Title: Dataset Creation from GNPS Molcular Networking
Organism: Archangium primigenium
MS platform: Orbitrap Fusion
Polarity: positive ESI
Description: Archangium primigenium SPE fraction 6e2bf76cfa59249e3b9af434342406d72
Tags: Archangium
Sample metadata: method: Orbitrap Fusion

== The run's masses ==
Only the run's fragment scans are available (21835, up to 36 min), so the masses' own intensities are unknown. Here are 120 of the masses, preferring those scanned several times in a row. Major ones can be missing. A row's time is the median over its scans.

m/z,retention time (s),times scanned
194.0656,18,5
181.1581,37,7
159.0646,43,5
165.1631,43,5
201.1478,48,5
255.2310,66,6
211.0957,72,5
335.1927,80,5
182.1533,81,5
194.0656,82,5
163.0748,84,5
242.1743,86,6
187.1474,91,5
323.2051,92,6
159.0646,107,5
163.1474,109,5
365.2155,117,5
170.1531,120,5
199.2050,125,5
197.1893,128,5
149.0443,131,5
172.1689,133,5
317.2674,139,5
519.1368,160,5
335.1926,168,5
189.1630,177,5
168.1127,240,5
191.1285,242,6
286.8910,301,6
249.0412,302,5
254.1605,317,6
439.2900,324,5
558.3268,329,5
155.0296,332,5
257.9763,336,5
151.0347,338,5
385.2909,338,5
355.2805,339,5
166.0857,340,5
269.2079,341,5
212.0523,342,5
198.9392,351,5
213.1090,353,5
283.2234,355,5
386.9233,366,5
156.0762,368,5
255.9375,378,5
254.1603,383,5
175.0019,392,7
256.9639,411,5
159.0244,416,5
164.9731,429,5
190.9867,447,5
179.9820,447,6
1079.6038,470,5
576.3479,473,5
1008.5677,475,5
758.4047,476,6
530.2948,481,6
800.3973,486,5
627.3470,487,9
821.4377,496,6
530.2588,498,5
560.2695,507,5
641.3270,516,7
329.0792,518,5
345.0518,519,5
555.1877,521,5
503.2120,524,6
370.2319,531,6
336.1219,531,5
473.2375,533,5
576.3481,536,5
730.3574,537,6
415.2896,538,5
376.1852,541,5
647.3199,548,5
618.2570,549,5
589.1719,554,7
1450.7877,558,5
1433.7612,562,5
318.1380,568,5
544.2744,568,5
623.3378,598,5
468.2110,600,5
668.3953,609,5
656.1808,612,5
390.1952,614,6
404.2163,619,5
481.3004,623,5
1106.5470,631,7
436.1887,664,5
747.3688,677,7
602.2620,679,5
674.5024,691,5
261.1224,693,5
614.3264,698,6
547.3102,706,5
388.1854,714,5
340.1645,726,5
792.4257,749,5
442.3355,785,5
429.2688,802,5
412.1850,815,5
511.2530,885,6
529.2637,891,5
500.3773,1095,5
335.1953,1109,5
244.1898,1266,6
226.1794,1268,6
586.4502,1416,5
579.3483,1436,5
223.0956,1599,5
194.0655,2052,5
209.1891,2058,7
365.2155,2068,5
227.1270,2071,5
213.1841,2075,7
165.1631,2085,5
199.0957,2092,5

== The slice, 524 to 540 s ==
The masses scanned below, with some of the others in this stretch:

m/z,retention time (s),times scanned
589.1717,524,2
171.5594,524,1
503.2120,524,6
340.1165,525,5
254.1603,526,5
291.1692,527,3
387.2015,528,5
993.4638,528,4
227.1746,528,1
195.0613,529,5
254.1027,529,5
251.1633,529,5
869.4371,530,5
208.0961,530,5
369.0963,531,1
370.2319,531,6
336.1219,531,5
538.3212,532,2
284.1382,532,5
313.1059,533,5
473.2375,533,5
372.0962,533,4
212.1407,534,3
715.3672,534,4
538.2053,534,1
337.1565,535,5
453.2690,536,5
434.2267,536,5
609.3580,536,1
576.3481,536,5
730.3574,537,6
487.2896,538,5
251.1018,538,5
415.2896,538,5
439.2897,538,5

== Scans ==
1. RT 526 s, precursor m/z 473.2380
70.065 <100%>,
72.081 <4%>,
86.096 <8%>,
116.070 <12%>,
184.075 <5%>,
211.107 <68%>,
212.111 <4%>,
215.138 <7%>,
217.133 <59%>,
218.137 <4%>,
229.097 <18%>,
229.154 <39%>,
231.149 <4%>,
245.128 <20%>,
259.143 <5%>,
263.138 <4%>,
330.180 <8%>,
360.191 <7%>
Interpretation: Ion C24H33N4O6+, likely [M+H]+ of C24H32N4O6; structure open. Class: Polypeptides.
Fragment ions:
  70.065 C4H8N+
  86.096 C5H12N+
  116.070 C5H10NO2+
  184.075 C12H10NO+
  211.107 C10H15N2O3+
  215.138 C10H19N2O3+
  217.133 C13H17N2O+
  229.097 C13H13N2O2+
  229.154 C11H21N2O3+
  245.128 C14H17N2O2+
  259.143 C15H19N2O2+
  263.138 C14H19N2O3+
  330.180 C18H24N3O3+ (C6H9NO3 lost)
  360.191 C19H26N3O4+ (C5H7NO2 lost)

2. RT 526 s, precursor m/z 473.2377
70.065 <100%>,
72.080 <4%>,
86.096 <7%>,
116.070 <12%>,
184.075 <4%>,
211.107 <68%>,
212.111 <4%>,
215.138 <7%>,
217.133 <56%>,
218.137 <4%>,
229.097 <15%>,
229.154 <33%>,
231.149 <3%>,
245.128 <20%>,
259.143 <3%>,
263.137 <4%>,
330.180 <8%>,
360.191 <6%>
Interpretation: Ion C24H33N4O6+, likely [M+H]+ of C24H32N4O6; structure open. Class: Polypeptides.
Fragment ions:
  70.065 C4H8N+
  86.096 C5H12N+
  116.070 C5H10NO2+
  211.107 C10H15N2O3+
  215.138 C10H19N2O3+
  217.133 C13H17N2O+
  229.097 C13H13N2O2+
  229.154 C11H21N2O3+
  245.128 C14H17N2O2+
  330.180 C18H24N3O3+ (C6H9NO3 lost)
  360.191 C19H26N3O4+ (C5H7NO2 lost)

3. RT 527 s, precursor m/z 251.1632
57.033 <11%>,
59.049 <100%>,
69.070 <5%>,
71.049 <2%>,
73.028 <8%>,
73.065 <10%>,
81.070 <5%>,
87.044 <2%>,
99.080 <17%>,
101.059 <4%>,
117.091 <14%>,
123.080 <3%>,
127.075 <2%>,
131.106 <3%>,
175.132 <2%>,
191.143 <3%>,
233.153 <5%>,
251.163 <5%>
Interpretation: Composition C15H23O3+; not identified further.
Fragment ions:
  57.033 C3H5O+ (C12H18O2 lost)
  59.049 C3H7O+ (C12H16O2 lost)
  69.070 C5H9+ (C10H14O3 lost)
  73.028 C3H5O2+ (C12H18O lost)
  73.065 C4H9O+ (C11H14O2 lost)
  81.070 C6H9+ (C9H14O3 lost)
  99.080 C6H11O+ (C9H12O2 lost)
  101.059 C5H9O2+ (C10H14O lost)
  117.091 C6H13O2+ (C9H10O lost)
  233.153 C15H21O2+ (H2O lost)
  251.163 precursor

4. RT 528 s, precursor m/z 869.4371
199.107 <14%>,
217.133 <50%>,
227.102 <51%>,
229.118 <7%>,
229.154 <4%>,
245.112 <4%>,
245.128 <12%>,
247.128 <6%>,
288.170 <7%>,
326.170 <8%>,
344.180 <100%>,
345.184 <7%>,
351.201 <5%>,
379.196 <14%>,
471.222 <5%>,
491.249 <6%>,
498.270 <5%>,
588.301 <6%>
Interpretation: Best ion formula, uncertain: C42H61N8O12+.
Fragment ions:
  199.107 C9H15N2O3+
  217.133 C13H17N2O+
  227.102 C10H15N2O4+
  229.118 C10H17N2O4+
  229.154 C11H21N2O3+
  245.128 C14H17N2O2+
  247.128 C10H19N2O5+
  288.170 C16H22N3O2+
  326.170 C15H24N3O5+
  344.180 C15H26N3O6+
  351.201 C17H27N4O4+
  498.270 C26H36N5O5+
  588.301 C29H42N5O8+

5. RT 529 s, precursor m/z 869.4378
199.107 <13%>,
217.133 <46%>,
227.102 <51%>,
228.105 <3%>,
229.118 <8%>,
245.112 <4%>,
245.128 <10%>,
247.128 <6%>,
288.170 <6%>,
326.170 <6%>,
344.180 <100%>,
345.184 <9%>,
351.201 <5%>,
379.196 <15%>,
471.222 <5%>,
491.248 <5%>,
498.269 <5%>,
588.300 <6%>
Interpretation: Best ion formula, uncertain: C42H61N8O12+.
Fragment ions:
  199.107 C9H15N2O3+
  217.133 C13H17N2O+
  227.102 C10H15N2O4+
  229.118 C10H17N2O4+
  245.128 C14H17N2O2+
  247.128 C10H19N2O5+
  288.170 C16H22N3O2+
  326.170 C15H24N3O5+
  344.180 C15H26N3O6+
  379.196 C18H27N4O5+

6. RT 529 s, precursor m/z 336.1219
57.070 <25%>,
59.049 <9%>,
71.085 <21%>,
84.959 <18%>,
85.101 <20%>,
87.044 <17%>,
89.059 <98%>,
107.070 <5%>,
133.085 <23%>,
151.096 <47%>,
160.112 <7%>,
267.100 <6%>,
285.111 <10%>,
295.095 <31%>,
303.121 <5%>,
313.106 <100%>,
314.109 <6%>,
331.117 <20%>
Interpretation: Fragments with one fitting formula: 160.112 C11H14N+, 151.096 C6H15O4+, 133.085 C6H13O3+, 89.059 C4H9O2+, 87.044 C4H7O2+, 85.101 C6H13+, 71.085 C5H11+, 59.049 C3H7O+, 57.070 C4H9+. Possible markers: 133.085 (polyethylene glycol unit), 89.059 (polyethylene glycol unit).

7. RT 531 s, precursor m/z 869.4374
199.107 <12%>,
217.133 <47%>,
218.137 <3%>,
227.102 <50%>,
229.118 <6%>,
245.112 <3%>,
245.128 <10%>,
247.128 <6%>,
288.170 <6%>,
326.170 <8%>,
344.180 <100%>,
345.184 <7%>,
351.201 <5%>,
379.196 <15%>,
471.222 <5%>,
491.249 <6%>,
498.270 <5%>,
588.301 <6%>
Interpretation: Best ion formula, uncertain: C42H61N8O12+.
Fragment ions:
  199.107 C9H15N2O3+
  217.133 C13H17N2O+
  227.102 C10H15N2O4+
  229.118 C10H17N2O4+
  245.128 C14H17N2O2+
  247.128 C10H19N2O5+
  288.170 C16H22N3O2+
  326.170 C15H24N3O5+
  344.180 C15H26N3O6+
  351.201 C17H27N4O4+
  379.196 C18H27N4O5+
  498.270 C26H36N5O5+
  588.301 C29H42N5O8+

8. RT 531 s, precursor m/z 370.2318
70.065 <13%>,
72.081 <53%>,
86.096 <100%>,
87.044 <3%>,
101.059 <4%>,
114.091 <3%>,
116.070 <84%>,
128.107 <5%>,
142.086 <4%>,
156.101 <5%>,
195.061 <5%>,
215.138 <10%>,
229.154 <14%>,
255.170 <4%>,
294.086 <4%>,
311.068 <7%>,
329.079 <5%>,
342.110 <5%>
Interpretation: Ion C18H32N3O5+, likely [M+H]+ of C18H31N3O5; structure open. Class: Carboxylic acids and derivatives.
Fragment ions:
  70.065 C4H8N+
  72.081 C4H10N+
  86.096 C5H12N+
  116.070 C5H10NO2+
  128.107 C7H14NO+
  142.086 C7H12NO2+
  156.101 C8H14NO2+
  215.138 C10H19N2O3+ (C8H13NO2 lost)
  229.154 C11H21N2O3+ (C7H11NO2 lost)

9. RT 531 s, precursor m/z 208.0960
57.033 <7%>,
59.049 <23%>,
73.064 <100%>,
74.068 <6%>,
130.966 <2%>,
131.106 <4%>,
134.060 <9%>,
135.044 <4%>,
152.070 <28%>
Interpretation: Ion C11H14NO3+, likely [M+H]+ of C11H13NO3; structure open. Class: Organooxygen compounds.
Structure candidates for C11H13NO3 [M+H]+, most likely first:
  N-[2-(4-hydroxyphenyl)-2-oxoethyl]propanamide, CCC(=O)NCC(=O)c1ccc(O)cc1 0.35
  something else 0.65
Fragment ions:
  57.033 C3H5O+ (C8H9NO2 lost)
  59.049 C3H7O+ (C8H7NO2 lost)
  73.064 C4H9O+ (C7H5NO2 lost)
  134.060 C8H8NO+ (C3H6O2 lost)
  152.070 C8H10NO2+ (C3H4O lost)

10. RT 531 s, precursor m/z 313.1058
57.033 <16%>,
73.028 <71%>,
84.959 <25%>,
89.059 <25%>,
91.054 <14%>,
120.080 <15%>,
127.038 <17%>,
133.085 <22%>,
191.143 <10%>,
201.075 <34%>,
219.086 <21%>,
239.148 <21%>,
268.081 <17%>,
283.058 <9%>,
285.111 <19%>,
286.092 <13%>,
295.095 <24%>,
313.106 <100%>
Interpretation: Neutral losses: H2O to 295.095, CO to 285.111. Fragments with one fitting formula: 133.085 C6H13O3+, 127.038 C6H7O3+, 120.080 C8H10N+, 91.054 C7H7+, 89.059 C4H9O2+, 73.028 C3H5O2+, 57.033 C3H5O+. Possible markers: 133.085 (polyethylene glycol unit), 120.080 (phenylalanine immonium), 91.054 (benzyl or tropylium).

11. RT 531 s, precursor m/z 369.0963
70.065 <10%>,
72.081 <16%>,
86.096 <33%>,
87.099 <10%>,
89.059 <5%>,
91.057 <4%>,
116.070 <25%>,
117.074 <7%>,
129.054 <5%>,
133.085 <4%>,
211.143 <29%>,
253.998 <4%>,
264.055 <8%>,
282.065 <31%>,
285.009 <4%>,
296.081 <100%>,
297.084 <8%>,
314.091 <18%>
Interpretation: Fragments with one fitting formula: 116.070 C5H10NO2+, 89.059 C4H9O2+, 86.096 C5H12N+, 72.081 C4H10N+, 70.065 C4H8N+. Possible markers: 86.096 (leucine or isoleucine immonium).

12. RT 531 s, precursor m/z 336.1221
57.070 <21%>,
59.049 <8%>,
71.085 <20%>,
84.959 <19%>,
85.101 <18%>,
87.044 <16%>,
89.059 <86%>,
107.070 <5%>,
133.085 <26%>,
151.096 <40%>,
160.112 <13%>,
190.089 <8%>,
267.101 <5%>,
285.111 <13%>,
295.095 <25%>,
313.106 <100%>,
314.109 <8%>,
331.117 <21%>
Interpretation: Fragments with one fitting formula: 151.096 C6H15O4+, 133.085 C6H13O3+, 89.059 C4H9O2+, 87.044 C4H7O2+, 85.101 C6H13+, 71.085 C5H11+, 59.049 C3H7O+, 57.070 C4H9+. Possible markers: 133.085 (polyethylene glycol unit), 89.059 (polyethylene glycol unit).

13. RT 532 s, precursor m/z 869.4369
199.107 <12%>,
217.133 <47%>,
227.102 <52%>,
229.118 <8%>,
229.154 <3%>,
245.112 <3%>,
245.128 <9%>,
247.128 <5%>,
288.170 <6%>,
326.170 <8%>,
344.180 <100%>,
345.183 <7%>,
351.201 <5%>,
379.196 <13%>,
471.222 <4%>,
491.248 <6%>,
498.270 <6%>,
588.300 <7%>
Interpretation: Best ion formula, uncertain: C42H61N8O12+.
Fragment ions:
  199.107 C9H15N2O3+
  217.133 C13H17N2O+
  227.102 C10H15N2O4+
  229.118 C10H17N2O4+
  245.128 C14H17N2O2+
  247.128 C10H19N2O5+
  288.170 C16H22N3O2+
  326.170 C15H24N3O5+
  344.180 C15H26N3O6+
  351.201 C17H27N4O4+
  379.196 C18H27N4O5+
  498.270 C26H36N5O5+

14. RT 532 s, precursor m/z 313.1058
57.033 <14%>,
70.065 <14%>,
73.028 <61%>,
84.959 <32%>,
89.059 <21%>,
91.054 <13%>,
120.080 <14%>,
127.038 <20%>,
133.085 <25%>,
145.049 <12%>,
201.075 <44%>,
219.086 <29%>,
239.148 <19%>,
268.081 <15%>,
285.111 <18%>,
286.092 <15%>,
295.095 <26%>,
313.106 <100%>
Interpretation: Neutral losses: H2O to 295.095, CO to 285.111. Fragments with one fitting formula: 145.049 C6H9O4+, 133.085 C6H13O3+, 127.038 C6H7O3+, 120.080 C8H10N+, 91.054 C7H7+, 89.059 C4H9O2+, 73.028 C3H5O2+, 70.065 C4H8N+, 57.033 C3H5O+. Possible markers: 133.085 (polyethylene glycol unit), 120.080 (phenylalanine immonium), 91.054 (benzyl or tropylium).

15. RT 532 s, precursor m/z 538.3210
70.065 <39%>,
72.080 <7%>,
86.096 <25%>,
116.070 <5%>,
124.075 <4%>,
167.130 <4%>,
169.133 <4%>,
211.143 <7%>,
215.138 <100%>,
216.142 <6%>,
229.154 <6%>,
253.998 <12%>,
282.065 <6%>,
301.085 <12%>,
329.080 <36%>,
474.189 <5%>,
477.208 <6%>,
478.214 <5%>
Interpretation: Ion C26H44N5O7+, likely [M+H]+ of C26H43N5O7; structure open.
Fragment ions:
  70.065 C4H8N+
  72.080 C4H10N+
  86.096 C5H12N+
  116.070 C5H10NO2+
  124.075 C7H10NO+
  169.133 C9H17N2O+
  211.143 C11H19N2O2+
  215.138 C10H19N2O3+
  229.154 C11H21N2O3+

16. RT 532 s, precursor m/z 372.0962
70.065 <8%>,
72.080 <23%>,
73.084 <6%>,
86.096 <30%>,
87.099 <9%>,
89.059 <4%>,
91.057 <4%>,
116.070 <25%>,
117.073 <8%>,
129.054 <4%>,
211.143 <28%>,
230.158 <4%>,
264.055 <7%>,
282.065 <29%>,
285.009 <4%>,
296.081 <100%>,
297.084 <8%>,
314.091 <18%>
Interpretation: Fragments with one fitting formula: 116.070 C5H10NO2+, 86.096 C5H12N+, 72.080 C4H10N+, 70.065 C4H8N+. Possible markers: 86.096 (leucine or isoleucine immonium). Ranked ion formulas (unconfirmed): C21H14N3O4+ 0.28.

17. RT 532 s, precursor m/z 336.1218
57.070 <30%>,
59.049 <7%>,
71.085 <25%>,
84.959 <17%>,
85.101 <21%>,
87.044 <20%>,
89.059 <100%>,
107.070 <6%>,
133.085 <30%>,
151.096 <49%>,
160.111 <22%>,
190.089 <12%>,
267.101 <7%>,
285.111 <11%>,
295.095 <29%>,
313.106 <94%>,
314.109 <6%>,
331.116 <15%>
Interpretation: Fragments with one fitting formula: 160.111 C11H14N+, 151.096 C6H15O4+, 133.085 C6H13O3+, 107.070 C4H11O3+, 89.059 C4H9O2+, 87.044 C4H7O2+, 85.101 C6H13+, 71.085 C5H11+, 59.049 C3H7O+, 57.070 C4H9+. Possible markers: 133.085 (polyethylene glycol unit), 89.059 (polyethylene glycol unit).

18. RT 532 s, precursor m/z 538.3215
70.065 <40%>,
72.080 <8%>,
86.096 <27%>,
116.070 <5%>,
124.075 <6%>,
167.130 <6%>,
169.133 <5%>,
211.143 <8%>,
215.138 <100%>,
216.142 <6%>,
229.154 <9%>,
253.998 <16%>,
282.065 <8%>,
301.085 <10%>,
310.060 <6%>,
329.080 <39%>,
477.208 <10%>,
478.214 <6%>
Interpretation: Fragments with one fitting formula: 124.075 C7H10NO+, 116.070 C5H10NO2+, 86.096 C5H12N+, 72.080 C4H10N+, 70.065 C4H8N+. Possible markers: 86.096 (leucine or isoleucine immonium), 70.065 (proline immonium).

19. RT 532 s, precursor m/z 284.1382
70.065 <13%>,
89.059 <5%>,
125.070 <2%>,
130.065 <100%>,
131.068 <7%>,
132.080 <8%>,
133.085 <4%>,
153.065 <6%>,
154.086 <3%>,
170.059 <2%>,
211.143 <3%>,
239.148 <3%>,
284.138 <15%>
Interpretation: Formula C16H17N3O2, ion [M+H]+. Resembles cyclo(L-Trp-L-Pro) (N1C(=O)C2CCCN2C(=O)C1Cc1c[nH]c2ccccc12) but not peak for peak; possibly an isomer. Belongs to Carboxylic acids and derivatives.
Fragment ions:
  125.070 C6H9N2O+ (C10H9NO lost)
  130.065 C9H8N+ (C7H10N2O2 lost)
  132.080 C9H10N+ (C7H8N2O2 lost)
  153.065 C7H9N2O2+ (C9H9N lost)
  170.059 C11H8NO+ (C5H10N2O lost)
  284.138 precursor

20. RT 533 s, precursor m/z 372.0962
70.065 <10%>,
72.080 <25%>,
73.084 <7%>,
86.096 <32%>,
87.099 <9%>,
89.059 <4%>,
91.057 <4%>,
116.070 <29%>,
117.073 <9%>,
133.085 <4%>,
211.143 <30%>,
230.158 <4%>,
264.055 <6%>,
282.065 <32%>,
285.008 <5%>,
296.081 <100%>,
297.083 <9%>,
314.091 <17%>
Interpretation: Fragments with one fitting formula: 116.070 C5H10NO2+, 86.096 C5H12N+, 72.080 C4H10N+, 70.065 C4H8N+. Possible markers: 86.096 (leucine or isoleucine immonium). Ranked ion formulas (unconfirmed): C21H14N3O4+ 0.34.

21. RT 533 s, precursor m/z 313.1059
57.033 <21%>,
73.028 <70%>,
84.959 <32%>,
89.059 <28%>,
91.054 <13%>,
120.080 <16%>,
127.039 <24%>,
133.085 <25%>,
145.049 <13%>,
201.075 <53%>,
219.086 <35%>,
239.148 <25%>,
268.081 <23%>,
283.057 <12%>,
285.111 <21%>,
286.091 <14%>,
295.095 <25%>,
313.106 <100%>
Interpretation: Neutral losses: H2O to 295.095, CO to 285.111. Fragments with one fitting formula: 145.049 C6H9O4+, 133.085 C6H13O3+, 127.039 C6H7O3+, 120.080 C8H10N+, 91.054 C7H7+, 89.059 C4H9O2+, 73.028 C3H5O2+, 57.033 C3H5O+. Possible markers: 133.085 (polyethylene glycol unit), 120.080 (phenylalanine immonium), 91.054 (benzyl or tropylium).

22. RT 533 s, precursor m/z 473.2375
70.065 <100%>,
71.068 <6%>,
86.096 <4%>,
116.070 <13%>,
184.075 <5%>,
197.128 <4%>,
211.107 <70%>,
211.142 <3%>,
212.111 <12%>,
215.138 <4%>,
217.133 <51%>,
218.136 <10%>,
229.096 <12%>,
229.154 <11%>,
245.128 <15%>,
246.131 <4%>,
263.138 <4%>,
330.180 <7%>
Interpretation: Ion C24H33N4O6+, likely [M+H]+ of C24H32N4O6; structure open. Class: Polypeptides.
Fragment ions:
  70.065 C4H8N+
  86.096 C5H12N+
  116.070 C5H10NO2+
  184.075 C12H10NO+
  197.128 C10H17N2O2+
  211.107 C10H15N2O3+
  215.138 C10H19N2O3+
  217.133 C13H17N2O+
  229.096 C13H13N2O2+
  229.154 C11H21N2O3+
  245.128 C14H17N2O2+
  330.180 C18H24N3O3+ (C6H9NO3 lost)

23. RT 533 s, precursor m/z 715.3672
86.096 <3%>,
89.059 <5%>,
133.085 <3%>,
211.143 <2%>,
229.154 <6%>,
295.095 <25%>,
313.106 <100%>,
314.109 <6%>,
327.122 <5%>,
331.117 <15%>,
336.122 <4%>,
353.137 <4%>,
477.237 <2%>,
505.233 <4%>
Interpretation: Fragments with one fitting formula: 89.059 C4H9O2+. Ranked ion formulas (unconfirmed): C40H51N4O8+ 0.09.

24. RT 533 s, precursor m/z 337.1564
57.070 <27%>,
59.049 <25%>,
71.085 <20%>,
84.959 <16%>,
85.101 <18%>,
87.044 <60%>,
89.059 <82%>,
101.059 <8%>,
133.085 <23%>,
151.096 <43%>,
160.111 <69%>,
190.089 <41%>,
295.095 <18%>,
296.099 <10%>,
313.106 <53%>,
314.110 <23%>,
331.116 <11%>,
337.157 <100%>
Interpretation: Ion C17H25N2O3S+, likely [M+H]+ of C17H24N2O3S; structure open.
Fragment ions:
  57.070 C4H9+
  59.049 C3H7O+
  71.085 C5H11+
  85.101 C6H13+
  87.044 C4H7O2+
  101.059 C5H9O2+
  160.111 C11H14N+ (C6H11NO3S lost)
  190.089 C8H16NO2S+ (C9H9NO lost)
  337.157 precursor

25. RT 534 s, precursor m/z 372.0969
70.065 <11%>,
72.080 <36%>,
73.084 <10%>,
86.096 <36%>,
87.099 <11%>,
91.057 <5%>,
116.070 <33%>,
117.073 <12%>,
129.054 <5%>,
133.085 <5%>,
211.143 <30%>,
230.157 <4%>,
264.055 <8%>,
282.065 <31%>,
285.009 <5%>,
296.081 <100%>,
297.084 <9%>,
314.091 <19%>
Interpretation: Fragments with one fitting formula: 116.070 C5H10NO2+, 86.096 C5H12N+, 72.080 C4H10N+, 70.065 C4H8N+. Possible markers: 86.096 (leucine or isoleucine immonium).

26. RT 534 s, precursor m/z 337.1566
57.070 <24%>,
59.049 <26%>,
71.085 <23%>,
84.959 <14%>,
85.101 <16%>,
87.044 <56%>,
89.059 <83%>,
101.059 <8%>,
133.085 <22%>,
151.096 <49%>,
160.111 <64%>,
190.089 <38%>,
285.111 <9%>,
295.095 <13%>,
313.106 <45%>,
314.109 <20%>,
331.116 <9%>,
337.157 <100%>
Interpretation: Ion C17H25N2O3S+, likely [M+H]+ of C17H24N2O3S; structure open.
Fragment ions:
  57.070 C4H9+
  59.049 C3H7O+
  71.085 C5H11+
  85.101 C6H13+
  87.044 C4H7O2+
  101.059 C5H9O2+
  160.111 C11H14N+ (C6H11NO3S lost)
  190.089 C8H16NO2S+ (C9H9NO lost)
  337.157 precursor

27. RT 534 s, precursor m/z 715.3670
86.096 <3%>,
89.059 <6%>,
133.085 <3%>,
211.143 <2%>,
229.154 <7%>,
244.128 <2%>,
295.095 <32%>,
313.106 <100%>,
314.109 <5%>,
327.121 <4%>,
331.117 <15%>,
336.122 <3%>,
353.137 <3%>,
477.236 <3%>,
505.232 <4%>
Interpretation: Fragments with one fitting formula: 89.059 C4H9O2+. Ranked ion formulas (unconfirmed): C40H51N4O8+ 0.11.

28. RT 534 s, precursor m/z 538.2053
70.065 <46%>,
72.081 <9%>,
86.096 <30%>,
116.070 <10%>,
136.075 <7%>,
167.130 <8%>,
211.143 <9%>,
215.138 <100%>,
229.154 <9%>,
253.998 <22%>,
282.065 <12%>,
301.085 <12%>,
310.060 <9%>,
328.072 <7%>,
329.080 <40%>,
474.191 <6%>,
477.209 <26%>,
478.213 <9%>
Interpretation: Fragments with one fitting formula: 136.075 C8H10NO+, 116.070 C5H10NO2+, 86.096 C5H12N+, 72.081 C4H10N+, 70.065 C4H8N+. Possible markers: 86.096 (leucine or isoleucine immonium), 70.065 (proline immonium).

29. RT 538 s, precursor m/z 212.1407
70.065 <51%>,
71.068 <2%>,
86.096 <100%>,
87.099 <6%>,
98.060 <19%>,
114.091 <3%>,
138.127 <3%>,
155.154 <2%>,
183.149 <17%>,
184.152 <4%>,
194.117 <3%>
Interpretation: Fragments with one fitting formula: 98.060 C5H8NO+, 86.096 C5H12N+, 70.065 C4H8N+. Possible markers: 86.096 (leucine or isoleucine immonium), 70.065 (proline immonium).

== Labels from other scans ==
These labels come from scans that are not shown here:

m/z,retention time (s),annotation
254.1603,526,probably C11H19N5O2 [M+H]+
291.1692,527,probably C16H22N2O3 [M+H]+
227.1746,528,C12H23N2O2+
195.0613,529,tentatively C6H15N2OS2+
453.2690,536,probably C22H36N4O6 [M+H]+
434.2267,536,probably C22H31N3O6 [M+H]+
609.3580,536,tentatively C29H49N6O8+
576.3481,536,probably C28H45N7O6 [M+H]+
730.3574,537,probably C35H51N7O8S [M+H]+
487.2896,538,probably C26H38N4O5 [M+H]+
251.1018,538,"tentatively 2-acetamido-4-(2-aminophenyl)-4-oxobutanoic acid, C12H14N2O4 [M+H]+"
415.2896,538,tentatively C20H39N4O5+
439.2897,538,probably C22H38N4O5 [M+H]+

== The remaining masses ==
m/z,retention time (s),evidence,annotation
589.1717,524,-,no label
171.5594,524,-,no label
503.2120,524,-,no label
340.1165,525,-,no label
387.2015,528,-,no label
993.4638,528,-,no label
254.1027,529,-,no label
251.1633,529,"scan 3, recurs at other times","C15H23O3+ (perhaps background, or a peak's tail)"
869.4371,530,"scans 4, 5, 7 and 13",tentatively C42H61N8O12+
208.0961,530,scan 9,probably C11H13NO3 [M+H]+
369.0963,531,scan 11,no label
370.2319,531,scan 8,probably C18H31N3O5 [M+H]+
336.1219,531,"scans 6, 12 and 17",no label
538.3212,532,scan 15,probably C26H43N5O7 [M+H]+
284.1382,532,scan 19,"tentatively cyclo(L-Trp-L-Pro) or an isomer, C16H17N3O2 [M+H]+"
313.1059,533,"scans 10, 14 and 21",no label
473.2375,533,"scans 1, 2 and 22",probably C24H32N4O6 [M+H]+
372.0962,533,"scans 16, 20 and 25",no label
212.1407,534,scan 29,no label
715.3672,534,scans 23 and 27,no label
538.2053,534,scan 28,no label
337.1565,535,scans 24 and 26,probably C17H24N2O3S [M+H]+